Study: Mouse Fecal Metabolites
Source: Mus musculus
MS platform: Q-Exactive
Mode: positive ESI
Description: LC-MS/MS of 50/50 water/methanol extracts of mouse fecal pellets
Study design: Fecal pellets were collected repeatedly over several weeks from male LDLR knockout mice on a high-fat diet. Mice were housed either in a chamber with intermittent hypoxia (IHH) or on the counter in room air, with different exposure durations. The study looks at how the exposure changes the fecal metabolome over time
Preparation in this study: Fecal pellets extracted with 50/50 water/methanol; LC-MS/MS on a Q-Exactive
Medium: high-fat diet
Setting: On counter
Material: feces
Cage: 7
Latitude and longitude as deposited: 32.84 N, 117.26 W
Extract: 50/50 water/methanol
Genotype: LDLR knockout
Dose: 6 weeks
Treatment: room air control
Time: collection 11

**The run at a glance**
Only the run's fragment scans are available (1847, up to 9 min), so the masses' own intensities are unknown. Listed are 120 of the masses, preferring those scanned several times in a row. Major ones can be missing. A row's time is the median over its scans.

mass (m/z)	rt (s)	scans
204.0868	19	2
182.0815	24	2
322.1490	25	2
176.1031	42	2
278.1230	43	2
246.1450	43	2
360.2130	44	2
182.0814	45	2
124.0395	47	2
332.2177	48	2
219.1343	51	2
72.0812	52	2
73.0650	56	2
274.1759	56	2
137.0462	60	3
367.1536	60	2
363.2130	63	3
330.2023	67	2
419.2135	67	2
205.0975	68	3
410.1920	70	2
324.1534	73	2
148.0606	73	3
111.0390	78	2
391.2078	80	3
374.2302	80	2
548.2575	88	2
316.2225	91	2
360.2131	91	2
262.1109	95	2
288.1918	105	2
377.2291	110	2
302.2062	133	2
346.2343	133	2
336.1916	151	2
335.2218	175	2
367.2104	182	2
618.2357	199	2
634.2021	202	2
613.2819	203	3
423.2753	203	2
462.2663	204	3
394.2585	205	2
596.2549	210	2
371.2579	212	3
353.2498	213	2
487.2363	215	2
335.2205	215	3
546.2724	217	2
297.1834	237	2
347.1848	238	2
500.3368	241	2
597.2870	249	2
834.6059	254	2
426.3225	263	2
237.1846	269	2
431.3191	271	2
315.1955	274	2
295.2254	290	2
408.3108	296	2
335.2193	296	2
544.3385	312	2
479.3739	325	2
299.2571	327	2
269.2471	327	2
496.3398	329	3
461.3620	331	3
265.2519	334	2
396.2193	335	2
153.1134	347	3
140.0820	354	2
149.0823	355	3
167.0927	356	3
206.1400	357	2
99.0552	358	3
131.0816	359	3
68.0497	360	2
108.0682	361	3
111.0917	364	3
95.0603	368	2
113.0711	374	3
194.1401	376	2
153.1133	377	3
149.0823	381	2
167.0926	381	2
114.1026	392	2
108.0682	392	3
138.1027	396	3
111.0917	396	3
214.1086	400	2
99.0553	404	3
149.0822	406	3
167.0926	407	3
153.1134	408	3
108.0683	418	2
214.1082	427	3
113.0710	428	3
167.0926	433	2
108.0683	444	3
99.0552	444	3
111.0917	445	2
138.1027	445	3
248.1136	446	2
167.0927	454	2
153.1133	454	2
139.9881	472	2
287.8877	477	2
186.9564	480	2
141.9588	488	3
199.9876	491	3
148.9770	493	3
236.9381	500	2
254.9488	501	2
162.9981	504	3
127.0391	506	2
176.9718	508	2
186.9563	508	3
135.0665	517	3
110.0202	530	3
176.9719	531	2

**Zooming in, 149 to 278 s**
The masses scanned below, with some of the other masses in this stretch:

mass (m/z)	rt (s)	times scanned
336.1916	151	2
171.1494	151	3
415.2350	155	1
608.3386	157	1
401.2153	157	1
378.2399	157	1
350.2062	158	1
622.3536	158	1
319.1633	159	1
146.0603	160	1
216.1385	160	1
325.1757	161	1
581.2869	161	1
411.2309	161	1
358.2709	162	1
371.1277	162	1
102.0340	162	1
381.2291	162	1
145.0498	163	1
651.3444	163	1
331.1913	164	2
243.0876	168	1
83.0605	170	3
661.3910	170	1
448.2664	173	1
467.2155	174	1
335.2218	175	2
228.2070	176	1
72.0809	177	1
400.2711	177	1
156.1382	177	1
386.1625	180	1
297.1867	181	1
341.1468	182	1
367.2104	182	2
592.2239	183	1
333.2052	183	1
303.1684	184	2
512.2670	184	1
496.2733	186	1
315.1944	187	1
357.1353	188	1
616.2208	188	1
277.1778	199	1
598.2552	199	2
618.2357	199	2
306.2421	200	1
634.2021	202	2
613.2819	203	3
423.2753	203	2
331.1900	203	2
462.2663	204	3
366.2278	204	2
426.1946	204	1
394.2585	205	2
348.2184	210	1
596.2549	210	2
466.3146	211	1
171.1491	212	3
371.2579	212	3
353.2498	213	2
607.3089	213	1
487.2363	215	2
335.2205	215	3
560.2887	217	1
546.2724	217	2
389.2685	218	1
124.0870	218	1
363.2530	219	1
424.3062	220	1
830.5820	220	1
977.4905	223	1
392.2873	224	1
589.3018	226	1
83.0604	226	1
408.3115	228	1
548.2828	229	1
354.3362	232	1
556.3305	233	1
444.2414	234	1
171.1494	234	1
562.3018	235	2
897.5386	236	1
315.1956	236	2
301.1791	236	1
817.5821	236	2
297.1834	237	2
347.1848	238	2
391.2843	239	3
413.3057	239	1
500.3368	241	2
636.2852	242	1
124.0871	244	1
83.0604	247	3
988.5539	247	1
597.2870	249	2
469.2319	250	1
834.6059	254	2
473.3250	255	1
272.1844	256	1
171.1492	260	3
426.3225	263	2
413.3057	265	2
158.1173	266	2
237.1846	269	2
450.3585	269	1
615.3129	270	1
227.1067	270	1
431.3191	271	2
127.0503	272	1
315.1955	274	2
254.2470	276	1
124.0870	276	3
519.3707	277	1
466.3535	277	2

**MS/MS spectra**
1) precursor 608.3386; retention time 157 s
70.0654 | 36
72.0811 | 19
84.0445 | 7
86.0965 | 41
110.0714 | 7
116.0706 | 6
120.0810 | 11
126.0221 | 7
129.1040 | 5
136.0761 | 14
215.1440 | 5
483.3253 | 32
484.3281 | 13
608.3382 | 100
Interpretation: By mass alone: 120.0810 C8H10N+, 116.0706 C5H10NO2+, 86.0965 C5H12N+, 84.0445 C4H6NO+, 72.0811 C4H10N+, 70.0654 C4H8N+. Commonly read as 120.0810 (phenylalanine immonium), 86.0965 (leucine or isoleucine immonium), 84.0445 (glutamate or glutamine fragment), though other structures fit.

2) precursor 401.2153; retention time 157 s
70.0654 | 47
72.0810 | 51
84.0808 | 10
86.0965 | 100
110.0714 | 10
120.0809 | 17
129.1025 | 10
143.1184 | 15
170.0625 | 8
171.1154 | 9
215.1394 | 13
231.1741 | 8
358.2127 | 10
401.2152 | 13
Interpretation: Ion C21H29N4O4+, likely [M+H]+ of C21H28N4O4; structure open. A better scan would help confirm this. Estimated probability 0.78.
Assigned peaks:
m/z 401.2152 C21H29N4O4+ precursor
m/z 358.2127 C20H28N3O3+
m/z 231.1741 C16H23O+
m/z 215.1394 C10H19N2O3+
m/z 143.1184 C7H15N2O+
m/z 129.1025 C6H13N2O+
m/z 120.0809 C8H10N+
m/z 110.0714 C5H8N3+
m/z 86.0965 C5H12N+
m/z 84.0808 C5H10N+
m/z 72.0810 C4H10N+
m/z 70.0654 C4H8N+
Ranked candidates for C21H28N4O4 [M+H]+:
CC(C)C(NC(=O)C1CCCN1C(=O)C(N)Cc1c[nH]c2ccccc12)C(=O)O 31%
none of these 69%

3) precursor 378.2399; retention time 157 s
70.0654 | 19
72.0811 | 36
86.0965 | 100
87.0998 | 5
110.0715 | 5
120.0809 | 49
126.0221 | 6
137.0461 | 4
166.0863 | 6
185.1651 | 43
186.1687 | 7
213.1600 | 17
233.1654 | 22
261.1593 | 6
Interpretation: Ion C20H32N3O4+, likely [M+H]+ of C20H31N3O4; structure open. Estimated probability 0.97. Likely class: Polypeptides.
Assigned peaks:
m/z 261.1593 C15H21N2O2+
m/z 233.1654 C14H21N2O+
m/z 213.1600 C11H21N2O2+
m/z 185.1651 C10H21N2O+
m/z 166.0863 C9H12NO2+
m/z 120.0809 C8H10N+
m/z 110.0715 C5H8N3+
m/z 86.0965 C5H12N+
m/z 72.0811 C4H10N+
m/z 70.0654 C4H8N+
Ranked candidates for C20H31N3O4 [M+H]+:
Val-Leu-Phe, CC(C)CC(NC(=O)C(N)C(C)C)C(=O)NC(Cc1ccccc1)C(=O)O 19%
Val-Ile-Phe, CCC(C)C(NC(=O)C(N)C(C)C)C(=O)NC(Cc1ccccc1)C(=O)O 8%
none of these 73%

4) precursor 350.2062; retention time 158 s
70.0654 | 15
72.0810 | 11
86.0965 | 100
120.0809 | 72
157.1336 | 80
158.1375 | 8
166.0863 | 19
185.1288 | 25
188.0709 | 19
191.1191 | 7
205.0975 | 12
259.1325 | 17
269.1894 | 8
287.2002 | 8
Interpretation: Ion C18H28N3O4+, likely [M+H]+ of C18H27N3O4; structure open. Estimated probability 0.97.
Assigned peaks:
m/z 259.1325 C16H19O3+
m/z 205.0975 C11H13N2O2+
m/z 191.1191 C11H15N2O+
m/z 188.0709 C11H10NO2+
m/z 185.1288 C9H17N2O2+
m/z 166.0863 C9H12NO2+
m/z 157.1336 C8H17N2O+
m/z 120.0809 C8H10N+
m/z 86.0965 C5H12N+
m/z 72.0810 C4H10N+
m/z 70.0654 C4H8N+
Ranked candidates for C18H27N3O4 [M+H]+:
Ala-Ile-Phe, CCC(C)C(NC(=O)C(C)N)C(=O)NC(Cc1ccccc1)C(=O)O 8%
Leu-Ala-Phe, CC(C)CC(N)C(=O)NC(C)C(=O)NC(Cc1ccccc1)C(=O)O 5%
none of these 87%

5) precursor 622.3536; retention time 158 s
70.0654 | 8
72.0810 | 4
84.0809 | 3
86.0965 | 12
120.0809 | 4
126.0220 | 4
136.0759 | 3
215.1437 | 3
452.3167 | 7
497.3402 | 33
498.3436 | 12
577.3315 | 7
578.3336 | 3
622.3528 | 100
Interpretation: Neutral losses: CH3NO to 577.3315. By mass alone: 120.0809 C8H10N+, 86.0965 C5H12N+, 84.0809 C5H10N+, 72.0810 C4H10N+, 70.0654 C4H8N+. Commonly read as 86.0965 (leucine or isoleucine immonium), 70.0654 (proline immonium), though other structures fit.

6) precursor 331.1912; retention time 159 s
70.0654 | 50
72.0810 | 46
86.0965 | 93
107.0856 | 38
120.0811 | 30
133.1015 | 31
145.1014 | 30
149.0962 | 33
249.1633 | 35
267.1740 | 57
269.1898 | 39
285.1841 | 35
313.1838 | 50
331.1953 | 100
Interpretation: Neutral losses: CH2O2 + H2O to 267.1740. By mass alone: 145.1014 C11H13+, 133.1015 C10H13+, 120.0811 C8H10N+, 107.0856 C8H11+, 86.0965 C5H12N+, 72.0810 C4H10N+, 70.0654 C4H8N+. Commonly read as 120.0811 (phenylalanine immonium), 86.0965 (leucine or isoleucine immonium), 70.0654 (proline immonium), though other structures fit.

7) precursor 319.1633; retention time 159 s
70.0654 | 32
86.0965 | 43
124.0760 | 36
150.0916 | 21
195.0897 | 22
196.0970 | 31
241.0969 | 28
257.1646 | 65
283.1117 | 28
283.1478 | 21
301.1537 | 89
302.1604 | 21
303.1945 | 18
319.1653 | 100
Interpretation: Ion C17H23N2O4+, likely [M+H]+ of C17H22N2O4; structure open. Estimated probability 0.89.
Assigned peaks:
m/z 319.1653 C17H23N2O4+ precursor
m/z 301.1537 C17H21N2O3+
m/z 257.1646 C16H21N2O+
m/z 241.0969 C14H13N2O2+
m/z 196.0970 C10H14NO3+
m/z 195.0897 C10H13NO3+•
m/z 150.0916 C9H12NO+
m/z 124.0760 C7H10NO+
m/z 86.0965 C5H12N+
m/z 70.0654 C4H8N+

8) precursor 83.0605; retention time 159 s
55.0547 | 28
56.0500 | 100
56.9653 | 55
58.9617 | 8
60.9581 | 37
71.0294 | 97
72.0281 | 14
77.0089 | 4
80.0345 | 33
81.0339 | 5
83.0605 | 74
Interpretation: The ion is C4H7N2+. A better scan would help confirm this. Some main peaks are unassigned, so the spectrum may be mixed.

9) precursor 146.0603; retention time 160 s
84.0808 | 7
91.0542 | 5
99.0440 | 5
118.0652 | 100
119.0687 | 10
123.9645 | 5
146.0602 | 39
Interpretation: The ion is C9H8NO+. Estimated probability 0.97. Likely class: Indoles and derivatives. A better scan would help confirm this.
Assigned peaks:
m/z 146.0602 C9H8NO+ precursor
m/z 118.0652 C8H8N+
m/z 91.0542 C7H7+

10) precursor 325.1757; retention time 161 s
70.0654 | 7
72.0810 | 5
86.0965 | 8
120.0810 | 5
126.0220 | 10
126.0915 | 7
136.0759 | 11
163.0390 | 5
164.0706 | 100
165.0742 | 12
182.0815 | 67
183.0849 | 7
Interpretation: Best ion formula, uncertain: C16H25N2O5+. This ion alone may not settle the call. Estimated probability 0.52.
Assigned peaks:
m/z 182.0815 C9H12NO3+
m/z 164.0706 C9H10NO2+
m/z 163.0390 C9H7O3+
m/z 136.0759 C8H10NO+
m/z 126.0915 C7H12NO+
m/z 120.0810 C8H10N+
m/z 86.0965 C5H12N+
m/z 72.0810 C4H10N+
m/z 70.0654 C4H8N+

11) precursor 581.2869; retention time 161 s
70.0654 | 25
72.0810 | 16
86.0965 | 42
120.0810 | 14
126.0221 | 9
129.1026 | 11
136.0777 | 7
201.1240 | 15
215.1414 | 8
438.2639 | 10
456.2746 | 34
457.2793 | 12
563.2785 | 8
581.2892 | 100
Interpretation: Neutral losses: H2O to 563.2785. By mass alone: 120.0810 C8H10N+, 86.0965 C5H12N+, 72.0810 C4H10N+, 70.0654 C4H8N+. Commonly read as 120.0810 (phenylalanine immonium), 86.0965 (leucine or isoleucine immonium), 70.0654 (proline immonium), though other structures fit.

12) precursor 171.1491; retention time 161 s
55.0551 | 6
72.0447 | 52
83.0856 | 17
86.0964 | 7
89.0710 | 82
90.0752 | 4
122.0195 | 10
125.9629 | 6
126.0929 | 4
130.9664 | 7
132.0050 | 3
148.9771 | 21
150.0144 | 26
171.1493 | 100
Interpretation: [M+H]+ of C9H18N2O; best candidate, uncertain: 3-Cyclohexyl-1,1-dimethylurea, CN(C)C(=O)NC1CCCCC1. Estimated probability 0.62.
Assigned peaks:
m/z 171.1493 C9H19N2O+ precursor
m/z 89.0710 C3H9N2O+
m/z 86.0964 C5H12N+
m/z 83.0856 C6H11+
m/z 72.0447 C3H6NO+
m/z 55.0551 C4H7+
Ranked candidates for C9H18N2O [M+H]+:
3-Cyclohexyl-1,1-dimethylurea, CN(C)C(=O)NC1CCCCC1 62%
none of these 38%

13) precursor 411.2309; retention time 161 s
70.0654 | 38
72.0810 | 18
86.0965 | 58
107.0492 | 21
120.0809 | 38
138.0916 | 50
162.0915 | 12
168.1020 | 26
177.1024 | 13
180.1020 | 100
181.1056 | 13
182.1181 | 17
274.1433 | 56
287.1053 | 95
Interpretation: Ion C24H31N2O4+, likely [M+H]+ of C24H30N2O4; structure open. A better scan would help confirm this. Estimated probability 0.75.
Assigned peaks:
m/z 274.1433 C16H20NO3+
m/z 182.1181 C10H16NO2+
m/z 180.1020 C10H14NO2+
m/z 177.1024 C10H13N2O+
m/z 168.1020 C9H14NO2+
m/z 162.0915 C10H12NO+
m/z 138.0916 C8H12NO+
m/z 120.0809 C8H10N+
m/z 107.0492 C7H7O+
m/z 86.0965 C5H12N+
m/z 72.0810 C4H10N+
m/z 70.0654 C4H8N+

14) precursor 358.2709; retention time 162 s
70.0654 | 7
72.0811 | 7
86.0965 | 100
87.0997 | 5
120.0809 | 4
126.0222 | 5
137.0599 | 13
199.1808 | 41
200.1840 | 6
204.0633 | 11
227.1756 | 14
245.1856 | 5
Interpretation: Ion C18H36N3O4+, likely [M+H]+ of C18H35N3O4; structure open. Estimated probability 0.95.
Assigned peaks:
m/z 245.1856 C12H25N2O3+
m/z 227.1756 C12H23N2O2+
m/z 199.1808 C11H23N2O+
m/z 137.0599 C8H9O2+
m/z 120.0809 C8H10N+
m/z 86.0965 C5H12N+
m/z 72.0811 C4H10N+
m/z 70.0654 C4H8N+
Ranked candidates for C18H35N3O4 [M+H]+:
Leu-leu-leu, CC(C)CC(N)C(=O)NC(CC(C)C)C(=O)NC(CC(C)C)C(=O)O 15%
Ile-Ile-Ile, CCC(C)C(N)C(=O)NC(C(=O)NC(C(=O)O)C(C)CC)C(C)CC 4%
none of these 81%

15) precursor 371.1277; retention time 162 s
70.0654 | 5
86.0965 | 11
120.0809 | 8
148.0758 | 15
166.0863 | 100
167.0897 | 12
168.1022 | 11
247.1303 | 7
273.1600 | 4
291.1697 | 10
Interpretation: Formula candidates: C16H23N2O6S+ 0.16. Neutral losses: SO3 to 291.1697. By mass alone: 120.0809 C8H10N+, 86.0965 C5H12N+, 70.0654 C4H8N+.

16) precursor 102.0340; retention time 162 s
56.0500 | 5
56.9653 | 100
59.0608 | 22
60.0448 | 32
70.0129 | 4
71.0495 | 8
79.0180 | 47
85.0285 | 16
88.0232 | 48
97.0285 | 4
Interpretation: Unknown.

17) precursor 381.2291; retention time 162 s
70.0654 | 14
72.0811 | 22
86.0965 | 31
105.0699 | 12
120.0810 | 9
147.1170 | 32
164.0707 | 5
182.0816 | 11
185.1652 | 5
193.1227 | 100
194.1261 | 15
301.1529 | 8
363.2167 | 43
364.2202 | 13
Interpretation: Formula candidates: C22H29N4O2+ 0.40. By mass alone: 147.1170 C11H15+, 120.0810 C8H10N+, 105.0699 C8H9+, 86.0965 C5H12N+, 72.0811 C4H10N+, 70.0654 C4H8N+. Commonly read as 86.0965 (leucine or isoleucine immonium), though other structures fit.

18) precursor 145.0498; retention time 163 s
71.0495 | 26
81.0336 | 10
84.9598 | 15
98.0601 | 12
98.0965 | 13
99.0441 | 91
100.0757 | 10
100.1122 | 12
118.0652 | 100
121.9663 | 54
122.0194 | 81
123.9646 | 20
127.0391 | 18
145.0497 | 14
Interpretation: The ion is C6H9O4+. Some main peaks are unassigned, so the spectrum may be mixed.

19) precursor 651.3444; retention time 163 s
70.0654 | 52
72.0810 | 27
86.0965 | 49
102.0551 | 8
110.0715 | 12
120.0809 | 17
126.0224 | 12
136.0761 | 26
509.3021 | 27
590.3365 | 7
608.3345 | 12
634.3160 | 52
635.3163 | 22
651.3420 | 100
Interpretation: Formula candidates: C28H51N4O13+ 0.35; C40H47N2O6+ 0.13. Neutral losses: NH3 to 634.3160. By mass alone: 120.0809 C8H10N+, 102.0551 C4H8NO2+, 86.0965 C5H12N+, 72.0810 C4H10N+, 70.0654 C4H8N+. Commonly read as 120.0809 (phenylalanine immonium), 86.0965 (leucine or isoleucine immonium), 70.0654 (proline immonium), though other structures fit.

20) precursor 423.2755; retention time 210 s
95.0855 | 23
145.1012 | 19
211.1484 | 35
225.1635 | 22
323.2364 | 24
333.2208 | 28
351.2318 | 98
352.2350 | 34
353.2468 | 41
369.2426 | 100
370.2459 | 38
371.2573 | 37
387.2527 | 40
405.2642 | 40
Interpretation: Formula candidates: C25H35N4O2+ 0.26. Neutral losses: H2O to 405.2642, 2 H2O to 387.2527, 3 H2O to 369.2426. By mass alone: 145.1012 C11H13+, 95.0855 C7H11+.

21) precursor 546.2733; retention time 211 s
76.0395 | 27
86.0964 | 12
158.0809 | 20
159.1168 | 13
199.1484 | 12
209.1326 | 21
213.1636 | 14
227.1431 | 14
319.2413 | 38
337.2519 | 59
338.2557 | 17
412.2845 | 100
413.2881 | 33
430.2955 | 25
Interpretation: Tentatively CC(CCC(=O)NCC(=O)O)C1CCC2C3C(O)CC4CC(OS(=O)(=O)O)CCC4(C)C3CC(O)C12C or a related isomer (C26H43NO9S, [M+H]+). Estimated probability 0.52.
Assigned peaks:
m/z 412.2845 C23H40O6+•
m/z 337.2519 C24H33O+
m/z 319.2413 C24H31+
m/z 227.1431 C16H19O+
m/z 213.1636 C16H21+
m/z 209.1326 C16H17+
m/z 199.1484 C15H19+
m/z 159.1168 C12H15+
m/z 158.0809 C7H12NO3+
m/z 86.0964 C5H12N+
m/z 76.0395 C2H6NO2+
Ranked candidates for C26H43NO9S [M+H]+:
CC(CCC(=O)NCC(=O)O)C1CCC2C3C(O)CC4CC(OS(=O)(=O)O)CCC4(C)C3CC(O)C12C 20%
CC(CCC(=O)NCC(=O)O)C1CCC2C3C(OS(=O)(=O)O)CC4CC(O)CCC4(C)C3CC(O)C12C 6%
none of these 74%

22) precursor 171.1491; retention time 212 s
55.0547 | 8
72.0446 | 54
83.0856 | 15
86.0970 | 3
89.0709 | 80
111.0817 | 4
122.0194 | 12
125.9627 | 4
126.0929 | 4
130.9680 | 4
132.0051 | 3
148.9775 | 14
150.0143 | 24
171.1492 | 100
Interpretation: [M+H]+ of C9H18N2O; best candidate, uncertain: 3-Cyclohexyl-1,1-dimethylurea, CN(C)C(=O)NC1CCCCC1. Estimated probability 0.62.
Assigned peaks:
m/z 171.1492 C9H19N2O+ precursor
m/z 89.0709 C3H9N2O+
m/z 86.0970 C5H12N+
m/z 83.0856 C6H11+
m/z 72.0446 C3H6NO+
m/z 55.0547 C4H7+
Ranked candidates for C9H18N2O [M+H]+:
3-Cyclohexyl-1,1-dimethylurea, CN(C)C(=O)NC1CCCCC1 62%
none of these 38%

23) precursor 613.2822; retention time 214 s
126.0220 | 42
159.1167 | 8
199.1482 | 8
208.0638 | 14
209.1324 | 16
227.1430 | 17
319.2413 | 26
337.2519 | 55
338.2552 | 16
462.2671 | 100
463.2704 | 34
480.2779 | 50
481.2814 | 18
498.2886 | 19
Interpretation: Tentatively 3-Sulfocholyltaurine, CC(CCC(=O)NCCS(=O)(=O)O)C1CCC2C3C(O)CC4CC(OS(=O)(=O)O)CCC4(C)C3CC(O)C12C or a related isomer (C26H45NO10S2, [M+NH4]+). Estimated probability 0.52. Likely class: Steroids and steroid derivatives.
Assigned peaks:
m/z 498.2886 C23H48NO6S2+
m/z 480.2779 C22H42NO10+
m/z 462.2671 C22H40NO9+
m/z 227.1430 C16H19O+
m/z 208.0638 C7H14NO4S+
m/z 199.1482 C15H19+
m/z 159.1167 C12H15+
m/z 126.0220 C2H8NO3S+
Ranked candidates for C26H45NO10S2 [M+NH4]+:
3-Sulfocholyltaurine, CC(CCC(=O)NCCS(=O)(=O)O)C1CCC2C3C(O)CC4CC(OS(=O)(=O)O)CCC4(C)C3CC(O)C12C 28%
CC(CCC(=O)NCCS(=O)(=O)O)C1CCC2C3C(OS(=O)(=O)O)CC4CC(O)CCC4(C)C3CC(O)C12C 14%
CC(CCC(=O)NCCS(=O)(=O)O)C1CCC2C3C(O)CC4CC(O)CCC4(C)C3CC(OS(=O)(=O)O)C12C (in silico) 3%
none of these 55%

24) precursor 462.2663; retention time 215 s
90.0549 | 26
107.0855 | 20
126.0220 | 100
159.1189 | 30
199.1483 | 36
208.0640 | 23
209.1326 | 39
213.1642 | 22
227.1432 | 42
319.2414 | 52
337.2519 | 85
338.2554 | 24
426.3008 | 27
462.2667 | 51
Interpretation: Best ion formula, uncertain: C26H40NO4S+. Estimated probability 0.64.
Assigned peaks:
m/z 462.2667 C26H40NO4S+ precursor
m/z 337.2519 C24H33O+
m/z 319.2414 C24H31+
m/z 227.1432 C16H19O+
m/z 213.1642 C16H21+
m/z 209.1326 C16H17+
m/z 208.0640 C7H14NO4S+
m/z 199.1483 C15H19+
m/z 126.0220 C2H8NO3S+
m/z 107.0855 C8H11+
m/z 90.0549 C3H8NO2+

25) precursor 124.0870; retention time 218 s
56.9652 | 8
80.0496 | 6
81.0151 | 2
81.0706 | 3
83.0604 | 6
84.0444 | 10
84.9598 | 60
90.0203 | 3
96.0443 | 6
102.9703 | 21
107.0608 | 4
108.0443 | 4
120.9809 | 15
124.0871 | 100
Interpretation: Best ion formula, uncertain: C6H10N3+.

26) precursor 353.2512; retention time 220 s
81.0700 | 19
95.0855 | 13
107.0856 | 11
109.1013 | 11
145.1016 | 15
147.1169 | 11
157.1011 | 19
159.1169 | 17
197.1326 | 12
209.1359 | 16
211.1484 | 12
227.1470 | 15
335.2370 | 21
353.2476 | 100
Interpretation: By mass alone: 147.1169 C11H15+, 145.1016 C11H13+, 109.1013 C8H13+, 107.0856 C8H11+, 95.0855 C7H11+, 81.0700 C6H9+.

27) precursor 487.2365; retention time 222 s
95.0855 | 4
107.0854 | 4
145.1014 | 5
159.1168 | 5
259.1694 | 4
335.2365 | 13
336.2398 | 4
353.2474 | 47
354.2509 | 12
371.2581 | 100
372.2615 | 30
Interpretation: Best ion formula, uncertain: C24H39O8S+. A better scan would help confirm this.

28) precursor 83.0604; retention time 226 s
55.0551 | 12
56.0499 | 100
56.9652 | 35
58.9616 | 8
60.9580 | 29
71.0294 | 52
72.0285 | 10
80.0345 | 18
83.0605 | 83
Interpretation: The ion is C4H7N2+. A better scan would help confirm this.

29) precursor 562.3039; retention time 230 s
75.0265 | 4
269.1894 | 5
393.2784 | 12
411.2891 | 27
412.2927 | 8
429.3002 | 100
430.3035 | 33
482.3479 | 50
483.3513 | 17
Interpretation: Best ion formula, uncertain: C27H48NO9S+. A better scan would help confirm this.

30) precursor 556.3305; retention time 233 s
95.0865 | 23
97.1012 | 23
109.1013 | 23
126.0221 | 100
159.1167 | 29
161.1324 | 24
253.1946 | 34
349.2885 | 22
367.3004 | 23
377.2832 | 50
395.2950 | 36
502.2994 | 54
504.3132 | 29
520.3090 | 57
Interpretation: Ion C29H50NO7S+, likely [M+H]+ of C29H49NO7S; structure open. Estimated probability 0.85. Likely class: Steroids and steroid derivatives.
Assigned peaks:
m/z 520.3090 C29H46NO5S+
m/z 502.2994 C29H44NO4S+
m/z 395.2950 C27H39O2+
m/z 377.2832 C27H37O+
m/z 367.3004 C26H39O+
m/z 349.2885 C26H37+
m/z 253.1946 C19H25+
m/z 161.1324 C12H17+
m/z 159.1167 C12H15+
m/z 126.0221 C2H8NO3S+
m/z 109.1013 C8H13+
m/z 97.1012 C7H13+
m/z 95.0865 C7H11+

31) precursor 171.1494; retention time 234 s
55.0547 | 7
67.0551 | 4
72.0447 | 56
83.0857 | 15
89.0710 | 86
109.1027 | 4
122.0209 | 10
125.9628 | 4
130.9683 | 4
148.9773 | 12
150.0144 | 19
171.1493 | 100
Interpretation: [M+H]+ of C9H18N2O; best candidate, uncertain: 3-Cyclohexyl-1,1-dimethylurea, CN(C)C(=O)NC1CCCCC1. Estimated probability 0.62.
Assigned peaks:
m/z 171.1493 C9H19N2O+ precursor
m/z 89.0710 C3H9N2O+
m/z 83.0857 C6H11+
m/z 72.0447 C3H6NO+
m/z 67.0551 C5H7+
m/z 55.0547 C4H7+
Ranked candidates for C9H18N2O [M+H]+:
3-Cyclohexyl-1,1-dimethylurea, CN(C)C(=O)NC1CCCCC1 62%
none of these 38%

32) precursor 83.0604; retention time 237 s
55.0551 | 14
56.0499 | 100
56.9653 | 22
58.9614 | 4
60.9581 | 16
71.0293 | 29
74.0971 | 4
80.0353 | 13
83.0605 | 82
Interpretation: [M+H]+ of C4H6N2; best candidate, uncertain: Fomepizole, Cc1cn[nH]c1. Estimated probability 0.67. Likely class: Azoles.
Assigned peaks:
m/z 83.0605 C4H7N2+ precursor
m/z 56.0499 C3H6N+
Ranked candidates for C4H6N2 [M+H]+:
Fomepizole, Cc1cn[nH]c1 67%
4-methylimidazole, Cc1cnc[nH]1 7%
none of these 26%

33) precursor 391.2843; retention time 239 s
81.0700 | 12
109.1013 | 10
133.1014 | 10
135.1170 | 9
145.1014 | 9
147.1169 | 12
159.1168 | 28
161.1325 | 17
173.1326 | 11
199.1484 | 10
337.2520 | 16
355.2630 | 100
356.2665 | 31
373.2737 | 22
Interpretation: Likely cholic acid, CC(CCC(=O)O)C1CCC2C3C(O)CC4CC(O)CCC4(C)C3CC(O)C12C or a close isomer (C24H40O5, [M+H-H2O]+). Estimated probability 0.75.
Assigned peaks:
m/z 373.2737 C24H37O3+
m/z 355.2630 C24H35O2+
m/z 337.2520 C24H33O+
m/z 199.1484 C15H19+
m/z 173.1326 C13H17+
m/z 161.1325 C12H17+
m/z 159.1168 C12H15+
m/z 147.1169 C11H15+
m/z 145.1014 C11H13+
m/z 135.1170 C10H15+
m/z 133.1014 C10H13+
m/z 109.1013 C8H13+
m/z 81.0700 C6H9+
Ranked candidates:
cholic acid, CC(CCC(=O)O)C1CCC2C3C(O)CC4CC(O)CCC4(C)C3CC(O)C12C as [M+H-H2O]+ 35%
CC(CCC(=O)O)C1CCC2C3CCC4CC(O)CCC4(C)C34OC4CC12C as [M+H]+ 4%
3beta-Hydroxy-11-oxo-5beta-cholan-24-oic Acid, CC(CCC(=O)O)C1CCC2C3CCC4CC(O)CCC4(C)C3C(=O)CC12C as [M+H]+ 4%
CC(CCC(=O)O)C1CCC2C3C(O)CC4CC(O)CCC4(C)C3C(O)CC12C as [M+H-H2O]+ 4%
3alpha,12alpha,15alpha-Trihydroxy-5beta-cholan-24-oic Acid, CC(CCC(=O)O)C1CC(O)C2C3CCC4CC(O)CCC4(C)C3CC(O)C12C as [M+H-H2O]+ 4%
none of these 49%

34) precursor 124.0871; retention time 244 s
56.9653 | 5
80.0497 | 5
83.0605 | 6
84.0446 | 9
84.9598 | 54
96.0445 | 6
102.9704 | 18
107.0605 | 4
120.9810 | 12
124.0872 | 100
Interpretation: Best ion formula, uncertain: C6H10N3+. The call may need more than this one scan.

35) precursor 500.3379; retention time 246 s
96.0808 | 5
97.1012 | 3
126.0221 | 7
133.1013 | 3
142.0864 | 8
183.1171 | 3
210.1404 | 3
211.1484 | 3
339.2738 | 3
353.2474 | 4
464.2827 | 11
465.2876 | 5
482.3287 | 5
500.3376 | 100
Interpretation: Best ion formula, uncertain: C30H46NO5+. This ion alone may not settle the call. Estimated probability 0.58.
Assigned peaks:
m/z 500.3376 C30H46NO5+ precursor
m/z 482.3287 C30H44NO4+
m/z 353.2474 C24H33O2+
m/z 211.1484 C16H19+
m/z 210.1404 C16H18+•
m/z 183.1171 C14H15+
m/z 142.0864 C7H12NO2+
m/z 133.1013 C10H13+
m/z 97.1012 C7H13+
m/z 96.0808 C6H10N+

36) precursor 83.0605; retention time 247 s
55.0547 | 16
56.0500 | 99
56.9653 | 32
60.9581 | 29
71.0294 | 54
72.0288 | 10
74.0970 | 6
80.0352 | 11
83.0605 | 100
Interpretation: The ion is C4H7N2+. A better scan would help confirm this.

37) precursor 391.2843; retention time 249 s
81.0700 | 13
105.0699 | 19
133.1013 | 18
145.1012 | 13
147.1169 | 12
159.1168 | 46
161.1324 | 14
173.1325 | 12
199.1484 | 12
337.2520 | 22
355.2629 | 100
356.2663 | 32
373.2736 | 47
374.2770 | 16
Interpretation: Likely cholic acid, CC(CCC(=O)O)C1CCC2C3C(O)CC4CC(O)CCC4(C)C3CC(O)C12C or a close isomer (C24H40O5, [M+H-H2O]+). Estimated probability 0.74. Likely class: Steroids and steroid derivatives.
Assigned peaks:
m/z 373.2736 C24H37O3+
m/z 355.2629 C24H35O2+
m/z 337.2520 C24H33O+
m/z 199.1484 C15H19+
m/z 173.1325 C13H17+
m/z 161.1324 C12H17+
m/z 159.1168 C12H15+
m/z 147.1169 C11H15+
m/z 145.1012 C11H13+
m/z 133.1013 C10H13+
m/z 105.0699 C8H9+
m/z 81.0700 C6H9+
Ranked candidates:
cholic acid, CC(CCC(=O)O)C1CCC2C3C(O)CC4CC(O)CCC4(C)C3CC(O)C12C as [M+H-H2O]+ 35%
CC(CCC(=O)O)C1CCC2C3CCC4CC(O)CCC4(C)C34OC4CC12C as [M+H]+ 4%
3beta-Hydroxy-11-oxo-5beta-cholan-24-oic Acid, CC(CCC(=O)O)C1CCC2C3CCC4CC(O)CCC4(C)C3C(=O)CC12C as [M+H]+ 4%
CC(CCC(=O)O)C1CCC2C3C(O)CC4CC(O)CCC4(C)C3C(O)CC12C as [M+H-H2O]+ 4%
3alpha,12alpha,15alpha-Trihydroxy-5beta-cholan-24-oic Acid, CC(CCC(=O)O)C1CC(O)C2C3CCC4CC(O)CCC4(C)C3CC(O)C12C as [M+H-H2O]+ 4%
none of these 49%

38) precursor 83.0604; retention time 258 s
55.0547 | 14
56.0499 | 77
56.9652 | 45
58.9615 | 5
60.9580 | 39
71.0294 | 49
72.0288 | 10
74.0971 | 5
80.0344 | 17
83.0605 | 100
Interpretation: The ion is C4H7N2+. A better scan would help confirm this.

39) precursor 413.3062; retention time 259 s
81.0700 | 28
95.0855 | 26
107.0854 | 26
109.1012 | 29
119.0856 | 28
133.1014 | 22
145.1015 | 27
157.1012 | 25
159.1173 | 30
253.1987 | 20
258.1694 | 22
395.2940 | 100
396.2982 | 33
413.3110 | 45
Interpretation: Ion C27H41O3+, likely [M+H-2H2O]+ of C27H44O5; structure open. Estimated probability 0.85.
Assigned peaks:
m/z 395.2940 C27H39O2+
m/z 159.1173 C12H15+
m/z 157.1012 C12H13+
m/z 145.1015 C11H13+
m/z 133.1014 C10H13+
m/z 119.0856 C9H11+
m/z 109.1012 C8H13+
m/z 107.0854 C8H11+
m/z 95.0855 C7H11+
m/z 81.0700 C6H9+
Ranked candidates:
Calcipotriol, C=C1C(=CC=C2CCCC3(C)C2CCC3C(C)C=CC(O)C2CC2)CC(O)CC1O as [M+H]+ 19%
7beta,12alpha-Dihydroxy-3-oxo-5beta-cholestan-26-oic acid, CC(CCCC(C)C1CCC2C3C(O)CC4CC(=O)CCC4(C)C3CC(O)C12C)C(=O)O as [M+H-2H2O]+ 9%
none of these 72%

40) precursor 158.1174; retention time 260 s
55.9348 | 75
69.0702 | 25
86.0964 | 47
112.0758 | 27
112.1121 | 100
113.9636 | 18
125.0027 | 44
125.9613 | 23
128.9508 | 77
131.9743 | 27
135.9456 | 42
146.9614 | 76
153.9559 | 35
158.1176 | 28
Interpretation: Ion C8H16NO2+, likely [M+H]+ of C8H15NO2; structure open. Some main peaks are unassigned, so the spectrum may be mixed.

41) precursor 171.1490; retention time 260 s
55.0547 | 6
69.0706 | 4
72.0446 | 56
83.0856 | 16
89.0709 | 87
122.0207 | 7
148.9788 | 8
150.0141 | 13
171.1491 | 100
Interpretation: [M+H]+ of C9H18N2O; best candidate, uncertain: 3-Cyclohexyl-1,1-dimethylurea, CN(C)C(=O)NC1CCCCC1. Estimated probability 0.62.
Assigned peaks:
m/z 171.1491 C9H19N2O+ precursor
m/z 89.0709 C3H9N2O+
m/z 83.0856 C6H11+
m/z 72.0446 C3H6NO+
m/z 69.0706 C5H9+
m/z 55.0547 C4H7+
Ranked candidates for C9H18N2O [M+H]+:
3-Cyclohexyl-1,1-dimethylurea, CN(C)C(=O)NC1CCCCC1 62%
none of these 38%

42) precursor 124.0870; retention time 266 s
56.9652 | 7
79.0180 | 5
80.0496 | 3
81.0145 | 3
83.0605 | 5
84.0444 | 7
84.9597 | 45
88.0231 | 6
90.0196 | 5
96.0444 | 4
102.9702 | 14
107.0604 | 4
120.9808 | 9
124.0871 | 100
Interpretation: Best ion formula, uncertain: C6H10N3+. Possibly formed in the source.

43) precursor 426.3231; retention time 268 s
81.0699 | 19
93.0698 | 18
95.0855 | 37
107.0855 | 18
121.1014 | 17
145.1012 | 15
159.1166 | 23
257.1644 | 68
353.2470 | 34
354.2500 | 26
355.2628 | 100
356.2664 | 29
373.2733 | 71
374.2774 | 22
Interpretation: [M+NH4]+ of C24H40O5; best candidate, uncertain: Muricholic acid, CC(CCC(=O)O)C1CCC2C3C(O)C(O)C4CC(O)CCC4(C)C3CCC12C. A better scan would help confirm this. Estimated probability 0.66.
Assigned peaks:
m/z 373.2733 C24H37O3+
m/z 355.2628 C24H35O2+
m/z 159.1166 C12H15+
m/z 145.1012 C11H13+
m/z 121.1014 C9H13+
m/z 107.0855 C8H11+
m/z 95.0855 C7H11+
m/z 93.0698 C7H9+
m/z 81.0699 C6H9+
Ranked candidates for C24H40O5 [M+NH4]+:
Muricholic acid, CC(CCC(=O)O)C1CCC2C3C(O)C(O)C4CC(O)CCC4(C)C3CCC12C 66%
CC(CCC(=O)O)C1CCC2C3C(O)CC4CC(O)CCC4(C)C3C(O)CC12C 4%
none of these 30%

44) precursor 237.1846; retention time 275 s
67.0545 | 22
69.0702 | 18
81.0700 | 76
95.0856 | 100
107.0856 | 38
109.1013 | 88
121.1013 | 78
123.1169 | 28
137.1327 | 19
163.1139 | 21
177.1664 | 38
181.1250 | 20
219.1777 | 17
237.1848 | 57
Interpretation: Ion C15H25O2+, likely [M+H]+ of C15H24O2; structure open. Estimated probability 0.86.
Assigned peaks:
m/z 237.1848 C15H25O2+ precursor
m/z 137.1327 C10H17+
m/z 123.1169 C9H15+
m/z 121.1013 C9H13+
m/z 109.1013 C8H13+
m/z 107.0856 C8H11+
m/z 95.0856 C7H11+
m/z 81.0700 C6H9+
m/z 69.0702 C5H9+
m/z 67.0545 C5H7+

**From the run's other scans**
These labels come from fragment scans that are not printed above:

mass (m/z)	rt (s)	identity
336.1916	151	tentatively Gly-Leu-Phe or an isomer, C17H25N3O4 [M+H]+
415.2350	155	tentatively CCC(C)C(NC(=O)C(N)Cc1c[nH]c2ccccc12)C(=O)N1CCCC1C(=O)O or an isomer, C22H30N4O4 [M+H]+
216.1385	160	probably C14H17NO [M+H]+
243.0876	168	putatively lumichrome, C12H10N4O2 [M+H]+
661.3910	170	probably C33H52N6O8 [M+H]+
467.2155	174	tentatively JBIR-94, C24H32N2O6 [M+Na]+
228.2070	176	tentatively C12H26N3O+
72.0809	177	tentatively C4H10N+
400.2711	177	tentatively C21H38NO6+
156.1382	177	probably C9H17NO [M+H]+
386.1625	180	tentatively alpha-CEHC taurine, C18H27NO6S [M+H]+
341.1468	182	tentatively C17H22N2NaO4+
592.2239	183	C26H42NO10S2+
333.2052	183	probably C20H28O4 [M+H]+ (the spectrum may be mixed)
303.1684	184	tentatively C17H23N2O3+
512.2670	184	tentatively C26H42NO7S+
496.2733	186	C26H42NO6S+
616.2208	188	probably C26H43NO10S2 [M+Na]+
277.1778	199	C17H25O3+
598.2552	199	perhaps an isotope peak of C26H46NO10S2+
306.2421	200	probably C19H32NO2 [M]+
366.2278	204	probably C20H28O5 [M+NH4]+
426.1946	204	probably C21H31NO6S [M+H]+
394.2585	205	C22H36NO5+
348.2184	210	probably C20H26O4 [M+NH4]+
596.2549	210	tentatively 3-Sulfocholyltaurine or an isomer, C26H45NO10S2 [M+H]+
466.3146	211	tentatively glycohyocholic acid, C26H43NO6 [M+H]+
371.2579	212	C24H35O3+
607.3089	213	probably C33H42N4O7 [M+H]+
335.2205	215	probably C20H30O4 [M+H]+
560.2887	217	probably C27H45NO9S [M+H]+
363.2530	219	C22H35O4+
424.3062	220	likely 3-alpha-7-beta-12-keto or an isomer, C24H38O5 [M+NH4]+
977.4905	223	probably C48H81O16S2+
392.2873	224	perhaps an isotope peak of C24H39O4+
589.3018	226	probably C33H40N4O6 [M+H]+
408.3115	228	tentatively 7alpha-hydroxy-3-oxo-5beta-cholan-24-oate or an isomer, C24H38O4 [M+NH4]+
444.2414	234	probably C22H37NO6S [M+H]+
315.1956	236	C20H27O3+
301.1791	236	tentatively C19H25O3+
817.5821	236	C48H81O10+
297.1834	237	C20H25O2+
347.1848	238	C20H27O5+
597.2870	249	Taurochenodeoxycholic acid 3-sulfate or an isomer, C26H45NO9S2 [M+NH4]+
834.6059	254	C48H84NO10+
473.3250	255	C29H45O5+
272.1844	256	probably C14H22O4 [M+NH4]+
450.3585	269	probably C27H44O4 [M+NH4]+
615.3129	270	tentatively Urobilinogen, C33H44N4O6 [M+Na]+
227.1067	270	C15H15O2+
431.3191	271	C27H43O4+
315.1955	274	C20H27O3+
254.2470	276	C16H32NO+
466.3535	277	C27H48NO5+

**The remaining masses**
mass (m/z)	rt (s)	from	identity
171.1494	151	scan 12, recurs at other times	tentatively 3-Cyclohexyl-1,1-dimethylurea, C9H18N2O [M+H]+ (perhaps background, or a peak's tail)
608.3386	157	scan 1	not assigned
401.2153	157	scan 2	probably C21H28N4O4 [M+H]+
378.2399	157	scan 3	probably C20H31N3O4 [M+H]+
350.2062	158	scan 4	probably C18H27N3O4 [M+H]+
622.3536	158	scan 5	not assigned
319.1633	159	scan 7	probably C17H22N2O4 [M+H]+
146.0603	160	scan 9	probably C9H8NO+
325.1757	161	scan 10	tentatively C16H25N2O5+
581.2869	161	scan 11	not assigned
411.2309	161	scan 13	probably C24H30N2O4 [M+H]+
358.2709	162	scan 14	probably C18H35N3O4 [M+H]+
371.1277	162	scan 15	not assigned
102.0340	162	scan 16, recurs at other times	not assigned (perhaps background, or a peak's tail)
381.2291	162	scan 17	not assigned
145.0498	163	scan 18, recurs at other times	probably C6H9O4+ (the spectrum may be mixed) (perhaps background, or a peak's tail)
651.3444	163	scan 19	not assigned
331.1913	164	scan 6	not assigned
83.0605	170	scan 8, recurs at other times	probably C4H7N2+ (the spectrum may be mixed) (perhaps background, or a peak's tail)
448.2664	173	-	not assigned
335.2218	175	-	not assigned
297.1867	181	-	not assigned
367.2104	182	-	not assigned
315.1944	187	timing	probably [M+H-H2O]+ of the molecule that gives 333.2052 (C20H28O4)
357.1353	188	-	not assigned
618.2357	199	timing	probably [M+Na]+ of the molecule that gives 613.2819 (tentatively 3-Sulfocholyltaurine or an isomer)
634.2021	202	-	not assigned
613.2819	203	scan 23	tentatively 3-Sulfocholyltaurine or an isomer, C26H45NO10S2 [M+NH4]+
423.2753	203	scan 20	not assigned
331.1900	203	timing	probably [M+H-H2O]+ of the molecule that gives 366.2278 (C20H28O5)
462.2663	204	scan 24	tentatively C26H40NO4S+
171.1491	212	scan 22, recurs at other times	tentatively 3-Cyclohexyl-1,1-dimethylurea, C9H18N2O [M+H]+ (perhaps background, or a peak's tail)
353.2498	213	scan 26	not assigned
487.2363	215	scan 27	tentatively C24H39O8S+
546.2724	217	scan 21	tentatively CC(CCC(=O)NCC(=O)O)C1CCC2C3C(O)CC4CC(OS(=O)(=O)O)CCC4(C)C3CC(O)C12C or an isomer, C26H43NO9S [M+H]+
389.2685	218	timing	probably [M+H-H2O]+ of the molecule that gives 424.3062 (likely 3-alpha-7-beta-12-keto or an isomer)
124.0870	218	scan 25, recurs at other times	tentatively C6H10N3+ (perhaps background, or a peak's tail)
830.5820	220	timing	probably [2M+NH4]+ of the molecule that gives 424.3062 (likely 3-alpha-7-beta-12-keto or an isomer)
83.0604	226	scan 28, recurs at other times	probably C4H7N2+ (perhaps background, or a peak's tail)
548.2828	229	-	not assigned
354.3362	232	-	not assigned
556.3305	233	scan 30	probably C29H49NO7S [M+H]+
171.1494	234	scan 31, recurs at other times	tentatively 3-Cyclohexyl-1,1-dimethylurea, C9H18N2O [M+H]+ (perhaps background, or a peak's tail)
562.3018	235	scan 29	tentatively C27H48NO9S+
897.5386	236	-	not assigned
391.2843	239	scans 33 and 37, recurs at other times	likely cholic acid or an isomer, C24H40O5 [M+H-H2O]+ (perhaps background, or a peak's tail)
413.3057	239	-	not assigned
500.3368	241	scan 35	tentatively C30H46NO5+
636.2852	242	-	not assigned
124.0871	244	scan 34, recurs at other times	tentatively C6H10N3+ (perhaps background, or a peak's tail)
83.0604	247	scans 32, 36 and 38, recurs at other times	tentatively Fomepizole, C4H6N2 [M+H]+ (perhaps background, or a peak's tail)
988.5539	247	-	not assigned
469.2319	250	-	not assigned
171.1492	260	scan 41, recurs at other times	tentatively 3-Cyclohexyl-1,1-dimethylurea, C9H18N2O [M+H]+ (perhaps background, or a peak's tail)
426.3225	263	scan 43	tentatively Muricholic acid, C24H40O5 [M+NH4]+
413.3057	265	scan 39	probably C27H44O5 [M+H-2H2O]+
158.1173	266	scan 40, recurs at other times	probably C8H15NO2 [M+H]+ (the spectrum may be mixed) (perhaps background, or a peak's tail)
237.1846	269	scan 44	probably C15H24O2 [M+H]+
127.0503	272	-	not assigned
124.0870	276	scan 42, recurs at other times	tentatively C6H10N3+ (perhaps background, or a peak's tail)
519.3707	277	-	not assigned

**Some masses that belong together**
- At 183 s, 2 masses probably come from one molecule, C20H28O4: 333.2052 [M+H]+ and 315.1944 [M+H-H2O]+.
- At 203 s, 2 masses probably come from one molecule, tentatively 3-Sulfocholyltaurine or an isomer (C26H45NO10S2): 613.2819 [M+NH4]+ and 618.2357 [M+Na]+.
- At 204 s, 2 masses probably come from one molecule, C20H28O5: 366.2278 [M+NH4]+ and 331.1900 [M+H-H2O]+.
- At 220 s, 3 masses probably come from one molecule, likely 3-alpha-7-beta-12-keto or an isomer (C24H38O5): 424.3062 [M+NH4]+, 389.2685 [M+H-H2O]+ and 830.5820 [2M+NH4]+.